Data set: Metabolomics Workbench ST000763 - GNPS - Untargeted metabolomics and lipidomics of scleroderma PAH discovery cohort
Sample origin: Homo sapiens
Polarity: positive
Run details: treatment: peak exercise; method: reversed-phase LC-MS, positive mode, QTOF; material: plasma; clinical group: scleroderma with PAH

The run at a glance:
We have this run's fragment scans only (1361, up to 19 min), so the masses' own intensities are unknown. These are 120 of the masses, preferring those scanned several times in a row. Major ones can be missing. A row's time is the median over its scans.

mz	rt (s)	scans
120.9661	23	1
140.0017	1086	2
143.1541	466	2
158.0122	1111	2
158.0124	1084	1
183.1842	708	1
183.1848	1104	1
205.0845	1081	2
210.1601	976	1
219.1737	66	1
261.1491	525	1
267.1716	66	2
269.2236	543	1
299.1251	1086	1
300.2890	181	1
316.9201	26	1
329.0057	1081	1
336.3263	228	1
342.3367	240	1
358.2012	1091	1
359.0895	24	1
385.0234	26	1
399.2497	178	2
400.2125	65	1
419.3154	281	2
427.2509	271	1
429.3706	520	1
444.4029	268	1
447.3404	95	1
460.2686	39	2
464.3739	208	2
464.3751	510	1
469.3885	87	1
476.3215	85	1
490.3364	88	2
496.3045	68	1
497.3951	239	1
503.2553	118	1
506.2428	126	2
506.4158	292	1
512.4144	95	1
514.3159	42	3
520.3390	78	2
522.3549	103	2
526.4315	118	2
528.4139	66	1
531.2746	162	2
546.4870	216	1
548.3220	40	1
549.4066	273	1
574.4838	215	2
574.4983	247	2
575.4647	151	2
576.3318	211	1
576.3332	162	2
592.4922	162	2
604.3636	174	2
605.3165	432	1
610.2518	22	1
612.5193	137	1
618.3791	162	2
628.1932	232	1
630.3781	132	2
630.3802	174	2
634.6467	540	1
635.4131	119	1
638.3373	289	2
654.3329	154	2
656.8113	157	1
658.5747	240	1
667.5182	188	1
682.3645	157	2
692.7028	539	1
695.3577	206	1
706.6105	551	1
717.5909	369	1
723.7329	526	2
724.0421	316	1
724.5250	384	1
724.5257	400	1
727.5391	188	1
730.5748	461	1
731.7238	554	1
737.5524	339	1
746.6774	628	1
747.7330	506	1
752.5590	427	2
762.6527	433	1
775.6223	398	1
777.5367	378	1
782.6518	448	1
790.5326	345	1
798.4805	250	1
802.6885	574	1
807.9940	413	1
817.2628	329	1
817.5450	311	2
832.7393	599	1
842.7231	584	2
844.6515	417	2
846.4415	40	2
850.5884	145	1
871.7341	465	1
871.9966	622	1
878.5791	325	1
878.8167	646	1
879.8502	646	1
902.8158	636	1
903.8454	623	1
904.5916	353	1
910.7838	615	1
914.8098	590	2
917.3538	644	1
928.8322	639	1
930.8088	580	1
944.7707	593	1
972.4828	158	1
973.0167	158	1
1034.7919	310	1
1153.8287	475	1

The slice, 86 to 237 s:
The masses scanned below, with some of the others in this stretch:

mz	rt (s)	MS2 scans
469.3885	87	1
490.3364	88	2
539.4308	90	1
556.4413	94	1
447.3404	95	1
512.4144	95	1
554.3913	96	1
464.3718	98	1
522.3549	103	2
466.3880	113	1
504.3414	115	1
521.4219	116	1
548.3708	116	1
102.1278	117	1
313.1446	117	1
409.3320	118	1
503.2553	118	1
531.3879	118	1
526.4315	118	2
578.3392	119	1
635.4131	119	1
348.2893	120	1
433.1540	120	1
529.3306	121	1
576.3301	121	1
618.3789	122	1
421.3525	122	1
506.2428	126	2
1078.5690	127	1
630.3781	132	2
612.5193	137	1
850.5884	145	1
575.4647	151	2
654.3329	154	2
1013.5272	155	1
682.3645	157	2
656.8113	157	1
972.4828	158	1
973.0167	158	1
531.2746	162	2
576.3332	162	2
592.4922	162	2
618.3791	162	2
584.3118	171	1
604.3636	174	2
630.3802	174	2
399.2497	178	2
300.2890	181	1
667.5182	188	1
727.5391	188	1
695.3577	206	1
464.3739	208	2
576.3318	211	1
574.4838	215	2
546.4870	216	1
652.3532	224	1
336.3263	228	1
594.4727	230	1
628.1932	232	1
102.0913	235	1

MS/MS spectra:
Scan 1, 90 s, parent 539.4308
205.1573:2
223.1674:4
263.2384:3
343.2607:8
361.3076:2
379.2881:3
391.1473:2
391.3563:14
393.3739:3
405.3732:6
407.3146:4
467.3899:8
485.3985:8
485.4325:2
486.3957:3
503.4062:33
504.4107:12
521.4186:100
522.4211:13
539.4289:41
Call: Tentative composition C32H59O6+. A better scan would help confirm this.
Assigned peaks:
m/z 539.4289 C32H59O6+ (precursor)
m/z 521.4186 C32H57O5+ (H2O lost)
m/z 485.3985 C32H53O3+ (3 H2O lost)
m/z 467.3899 C32H51O2+
m/z 407.3146 C25H43O4+
m/z 405.3732 C27H49O2+
m/z 391.3563 C26H47O2+
Structure candidates for C32H58O6 [M+H]+, most likely first:
13,20-dioxodotriacontanedioic acid, O=C(O)CCCCCCCCCCCC(=O)CCCCCCC(=O)CCCCCCCCCCCC(=O)O (0.13)
something else (0.87)

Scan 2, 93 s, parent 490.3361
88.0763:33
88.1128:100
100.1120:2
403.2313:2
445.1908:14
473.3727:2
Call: Small ions: 88.1128 C5H14N+, 88.0763 C4H10NO+. Candidate ion formulas, none certain: C25H48NO8+, score 0.37. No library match.

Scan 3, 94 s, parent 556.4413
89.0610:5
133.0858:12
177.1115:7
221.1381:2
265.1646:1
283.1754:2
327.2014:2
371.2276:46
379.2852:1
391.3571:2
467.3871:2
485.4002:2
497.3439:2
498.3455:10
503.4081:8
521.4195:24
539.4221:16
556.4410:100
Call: [M+NH4]+ of C28H58O9; a weak lead is Octaethylene glycol monododecyl ether, CCCCCCCCCCCCOCCOCCOCCOCCOCCOCCOCCOCCO or something close to it. Class: Organooxygen compounds.
Assigned peaks:
m/z 556.4410 C28H62NO9+ (precursor)
m/z 391.3571 C26H47O2+
m/z 371.2276 C16H35O9+
m/z 327.2014 C14H31O8+
m/z 221.1381 C10H21O5+
m/z 177.1115 C8H17O4+
m/z 133.0858 C6H13O3+

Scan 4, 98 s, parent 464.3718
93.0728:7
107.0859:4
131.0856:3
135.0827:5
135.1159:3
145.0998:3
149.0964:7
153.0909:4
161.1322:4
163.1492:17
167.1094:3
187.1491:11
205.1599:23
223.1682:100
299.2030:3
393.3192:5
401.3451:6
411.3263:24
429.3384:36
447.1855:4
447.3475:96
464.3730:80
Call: C28H50NO4+; most likely C28H46O4 as [M+NH4]+. No structure assigned.
Assigned peaks:
m/z 464.3730 C28H50NO4+ (precursor)
m/z 447.3475 C28H47O4+ (NH3 lost)
m/z 429.3384 C28H45O3+ (H2O + NH3 lost)
m/z 411.3263 C28H43O2+ (2 H2O + NH3 lost)
m/z 223.1682 C14H23O2+
m/z 205.1599 C14H21O+
m/z 187.1491 C14H19+
m/z 153.0909 C9H13O2+
m/z 149.0964 C10H13O+
m/z 107.0859 C8H11+

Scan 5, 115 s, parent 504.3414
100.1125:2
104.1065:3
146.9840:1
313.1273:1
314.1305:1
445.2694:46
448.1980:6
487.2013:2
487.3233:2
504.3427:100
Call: Tentative composition C24H52NNaO6P+. Class: Glycerophospholipids.
Assigned peaks:
m/z 504.3427 C24H52NNaO6P+ (precursor)
m/z 445.2694 C21H43NaO6P+ (C3H9N lost)
m/z 104.1065 C5H14NO+

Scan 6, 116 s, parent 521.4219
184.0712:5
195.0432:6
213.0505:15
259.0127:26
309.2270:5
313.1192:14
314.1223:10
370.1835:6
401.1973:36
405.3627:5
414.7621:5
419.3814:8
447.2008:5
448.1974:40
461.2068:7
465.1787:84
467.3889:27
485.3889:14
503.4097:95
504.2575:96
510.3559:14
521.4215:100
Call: Tentative composition C32H57O5+. Some main peaks are unassigned, so the spectrum may be mixed.

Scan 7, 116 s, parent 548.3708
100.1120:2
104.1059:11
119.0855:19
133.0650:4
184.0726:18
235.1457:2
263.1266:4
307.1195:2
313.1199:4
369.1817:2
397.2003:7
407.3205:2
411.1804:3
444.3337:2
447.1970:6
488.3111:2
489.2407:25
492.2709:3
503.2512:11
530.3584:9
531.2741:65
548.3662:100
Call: Mass differences fit H2O to 530.3584. Small ions: 119.0855 C9H11+. Formula: undetermined. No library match.

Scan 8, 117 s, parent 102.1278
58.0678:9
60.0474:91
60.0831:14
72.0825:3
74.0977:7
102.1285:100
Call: Tentative composition C6H16N+.

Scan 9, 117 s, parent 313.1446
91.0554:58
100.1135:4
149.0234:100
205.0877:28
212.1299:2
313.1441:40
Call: Likely Benzyl butyl phthalate, CCCCOC(=O)c1ccccc1C(=O)OCc1ccccc1 or a close isomer (C19H20O4, [M+H]+). Class: Benzene and substituted derivatives. A better scan would help confirm this.
Assigned peaks:
m/z 313.1441 C19H21O4+ (precursor)
m/z 149.0234 C8H5O3+

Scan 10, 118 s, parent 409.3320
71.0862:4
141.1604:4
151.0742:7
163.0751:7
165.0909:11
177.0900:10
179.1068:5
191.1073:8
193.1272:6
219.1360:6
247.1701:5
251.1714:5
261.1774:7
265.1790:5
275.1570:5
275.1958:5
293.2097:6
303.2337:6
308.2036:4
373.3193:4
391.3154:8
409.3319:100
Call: Tentative composition C25H45O4+. A better scan would help confirm this.

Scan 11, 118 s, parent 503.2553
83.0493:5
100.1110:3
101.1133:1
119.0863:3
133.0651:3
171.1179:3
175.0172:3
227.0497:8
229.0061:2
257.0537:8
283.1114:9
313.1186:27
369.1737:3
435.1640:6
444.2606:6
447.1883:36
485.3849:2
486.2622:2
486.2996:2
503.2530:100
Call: Small ions: 119.0863 C9H11+, 83.0493 C5H7O+. Formula: undetermined. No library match.

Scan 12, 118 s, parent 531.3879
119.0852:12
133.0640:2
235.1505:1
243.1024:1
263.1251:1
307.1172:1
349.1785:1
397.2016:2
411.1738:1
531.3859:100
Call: C27H56NaO8+; most likely C27H56O8 as [M+Na]+. No structure assigned. This ion alone may not settle the call.
Assigned peaks:
m/z 531.3859 C27H56NaO8+ (precursor)
m/z 133.0640 C9H9O+
m/z 119.0852 C9H11+

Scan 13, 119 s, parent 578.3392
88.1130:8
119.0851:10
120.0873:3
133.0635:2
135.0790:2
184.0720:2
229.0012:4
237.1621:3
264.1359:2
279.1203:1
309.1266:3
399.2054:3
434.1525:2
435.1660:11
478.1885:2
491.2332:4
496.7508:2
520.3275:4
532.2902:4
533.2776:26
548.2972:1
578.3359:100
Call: Small ions: 119.0851 C9H11+, 88.1130 C5H14N+. Formula: undetermined. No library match.

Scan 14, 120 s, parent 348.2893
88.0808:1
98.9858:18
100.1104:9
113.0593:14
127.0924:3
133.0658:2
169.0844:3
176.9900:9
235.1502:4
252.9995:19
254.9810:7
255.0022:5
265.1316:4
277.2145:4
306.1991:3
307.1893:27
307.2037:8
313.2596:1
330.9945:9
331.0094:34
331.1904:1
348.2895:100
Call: Composition C22H38NO2+; not identified further. A better scan would help confirm this.

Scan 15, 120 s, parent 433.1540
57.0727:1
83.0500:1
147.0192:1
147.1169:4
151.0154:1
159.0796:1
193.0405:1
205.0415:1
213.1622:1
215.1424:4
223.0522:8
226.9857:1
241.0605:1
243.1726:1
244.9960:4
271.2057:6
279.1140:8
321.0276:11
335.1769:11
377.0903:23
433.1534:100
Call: Mass differences fit C4H8 to 377.0903, H3PO4 to 335.1769. Small ions: 147.1169 C11H15+. Formula: undetermined. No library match.

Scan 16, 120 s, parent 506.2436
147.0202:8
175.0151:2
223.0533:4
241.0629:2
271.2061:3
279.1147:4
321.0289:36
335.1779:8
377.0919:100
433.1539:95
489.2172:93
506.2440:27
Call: C23H42NO7P2+; most likely C23H38O7P2 as [M+NH4]+. No structure assigned.
Assigned peaks:
m/z 506.2440 C23H42NO7P2+ (precursor)
m/z 489.2172 C23H39O7P2+ (NH3 lost)
m/z 433.1539 C19H31O7P2+ (C4H11N lost)
m/z 377.0919 C15H23O7P2+
m/z 335.1779 C19H28O3P+
m/z 321.0289 C11H15O7P2+
m/z 279.1147 C15H20O3P+
m/z 147.0202 C5H8O3P+
Structure candidates for C23H38O7P2 [M+NH4]+, most likely first:
CC(C)(C)c1cc(C(C)(C)C)c(OP2OCC3(CO2)COP(=O)(O)OC3)c(C(C)(C)C)c1 (in silico) (0.18)
something else (0.82)

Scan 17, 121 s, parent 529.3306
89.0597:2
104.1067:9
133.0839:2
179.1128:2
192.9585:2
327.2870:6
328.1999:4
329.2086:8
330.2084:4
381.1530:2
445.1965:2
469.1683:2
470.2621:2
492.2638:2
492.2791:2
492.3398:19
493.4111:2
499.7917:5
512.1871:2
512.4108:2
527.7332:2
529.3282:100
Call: Small ions: 104.1067 C5H14NO+, 89.0597 C4H9O2+. Possible markers: 104.1067 (choline). Formula: undetermined. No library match.

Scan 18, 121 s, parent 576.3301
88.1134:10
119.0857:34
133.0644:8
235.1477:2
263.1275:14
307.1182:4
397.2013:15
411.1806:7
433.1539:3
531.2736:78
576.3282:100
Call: Mass differences fit C2H7N to 531.2736. Small ions: 119.0857 C9H11+. Candidate ion formulas, none certain: C35H46NO6+, score 0.11. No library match.

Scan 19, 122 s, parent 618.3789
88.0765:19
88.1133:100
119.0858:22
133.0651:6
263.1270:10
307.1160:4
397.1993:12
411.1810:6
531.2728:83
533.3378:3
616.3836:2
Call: Small ions: 119.0858 C9H11+, 88.0765 C4H10NO+. Formula: undetermined. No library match.

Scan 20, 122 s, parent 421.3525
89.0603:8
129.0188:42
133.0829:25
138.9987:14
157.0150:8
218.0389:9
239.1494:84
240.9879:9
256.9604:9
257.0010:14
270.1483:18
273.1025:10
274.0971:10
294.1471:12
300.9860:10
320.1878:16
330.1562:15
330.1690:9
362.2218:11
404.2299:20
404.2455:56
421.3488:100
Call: Small ions: 129.0188 C5H5O4+, 89.0603 C4H9O2+. Formula: undetermined. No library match.

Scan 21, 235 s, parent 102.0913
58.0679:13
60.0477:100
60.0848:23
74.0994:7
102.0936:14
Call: Tentative composition C5H12NO+.

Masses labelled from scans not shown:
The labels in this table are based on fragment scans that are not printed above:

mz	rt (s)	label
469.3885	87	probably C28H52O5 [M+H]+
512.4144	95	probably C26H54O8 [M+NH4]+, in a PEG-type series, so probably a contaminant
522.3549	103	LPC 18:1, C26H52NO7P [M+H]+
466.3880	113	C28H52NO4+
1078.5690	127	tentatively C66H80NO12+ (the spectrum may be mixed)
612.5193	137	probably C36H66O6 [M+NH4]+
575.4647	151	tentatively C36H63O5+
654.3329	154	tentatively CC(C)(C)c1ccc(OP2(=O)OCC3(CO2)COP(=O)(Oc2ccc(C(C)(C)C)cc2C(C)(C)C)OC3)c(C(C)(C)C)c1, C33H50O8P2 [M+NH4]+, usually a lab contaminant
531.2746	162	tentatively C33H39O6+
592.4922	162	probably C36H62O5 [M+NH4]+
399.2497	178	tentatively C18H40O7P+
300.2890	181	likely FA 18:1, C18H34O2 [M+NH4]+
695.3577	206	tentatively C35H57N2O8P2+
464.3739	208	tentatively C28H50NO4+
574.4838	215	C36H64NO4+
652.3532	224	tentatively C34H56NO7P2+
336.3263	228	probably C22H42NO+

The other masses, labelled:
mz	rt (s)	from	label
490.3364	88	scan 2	unlabelled
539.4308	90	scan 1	tentatively C32H59O6+
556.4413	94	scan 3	tentatively Octaethylene glycol monododecyl ether or an isomer, C28H58O9 [M+NH4]+, usually a lab contaminant
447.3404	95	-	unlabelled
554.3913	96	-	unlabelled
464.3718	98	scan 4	probably C28H46O4 [M+NH4]+
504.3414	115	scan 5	tentatively C24H52NNaO6P+
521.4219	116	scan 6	tentatively C32H57O5+ (the spectrum may be mixed)
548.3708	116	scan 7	unlabelled
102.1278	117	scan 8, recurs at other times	tentatively C6H16N+ (perhaps background, or a peak's tail)
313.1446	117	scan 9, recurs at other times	likely Benzyl butyl phthalate or an isomer, C19H20O4 [M+H]+, usually a lab contaminant (perhaps background, or a peak's tail)
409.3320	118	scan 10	tentatively C25H45O4+
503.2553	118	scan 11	unlabelled
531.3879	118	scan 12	probably C27H56O8 [M+Na]+
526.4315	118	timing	probably [M+NH4]+ of the molecule that gives 531.3879 (C27H56O8)
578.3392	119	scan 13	unlabelled
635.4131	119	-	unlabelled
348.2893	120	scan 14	probably C22H38NO2+
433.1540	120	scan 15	unlabelled
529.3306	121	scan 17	unlabelled
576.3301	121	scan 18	unlabelled
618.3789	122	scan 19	unlabelled
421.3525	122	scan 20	unlabelled
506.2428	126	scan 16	probably C23H38O7P2 [M+NH4]+
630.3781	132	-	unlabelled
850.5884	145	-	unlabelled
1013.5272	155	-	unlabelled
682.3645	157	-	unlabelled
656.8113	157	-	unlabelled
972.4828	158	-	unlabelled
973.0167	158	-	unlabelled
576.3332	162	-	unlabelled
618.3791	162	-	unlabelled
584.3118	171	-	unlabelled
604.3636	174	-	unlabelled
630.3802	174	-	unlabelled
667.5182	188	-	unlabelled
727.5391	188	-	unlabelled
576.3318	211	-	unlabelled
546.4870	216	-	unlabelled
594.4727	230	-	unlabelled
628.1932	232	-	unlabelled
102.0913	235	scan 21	tentatively C5H12NO+

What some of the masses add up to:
- At 118 s, 2 masses probably come from one molecule, C27H56O8: 531.3879 [M+Na]+ and 526.4315 [M+NH4]+.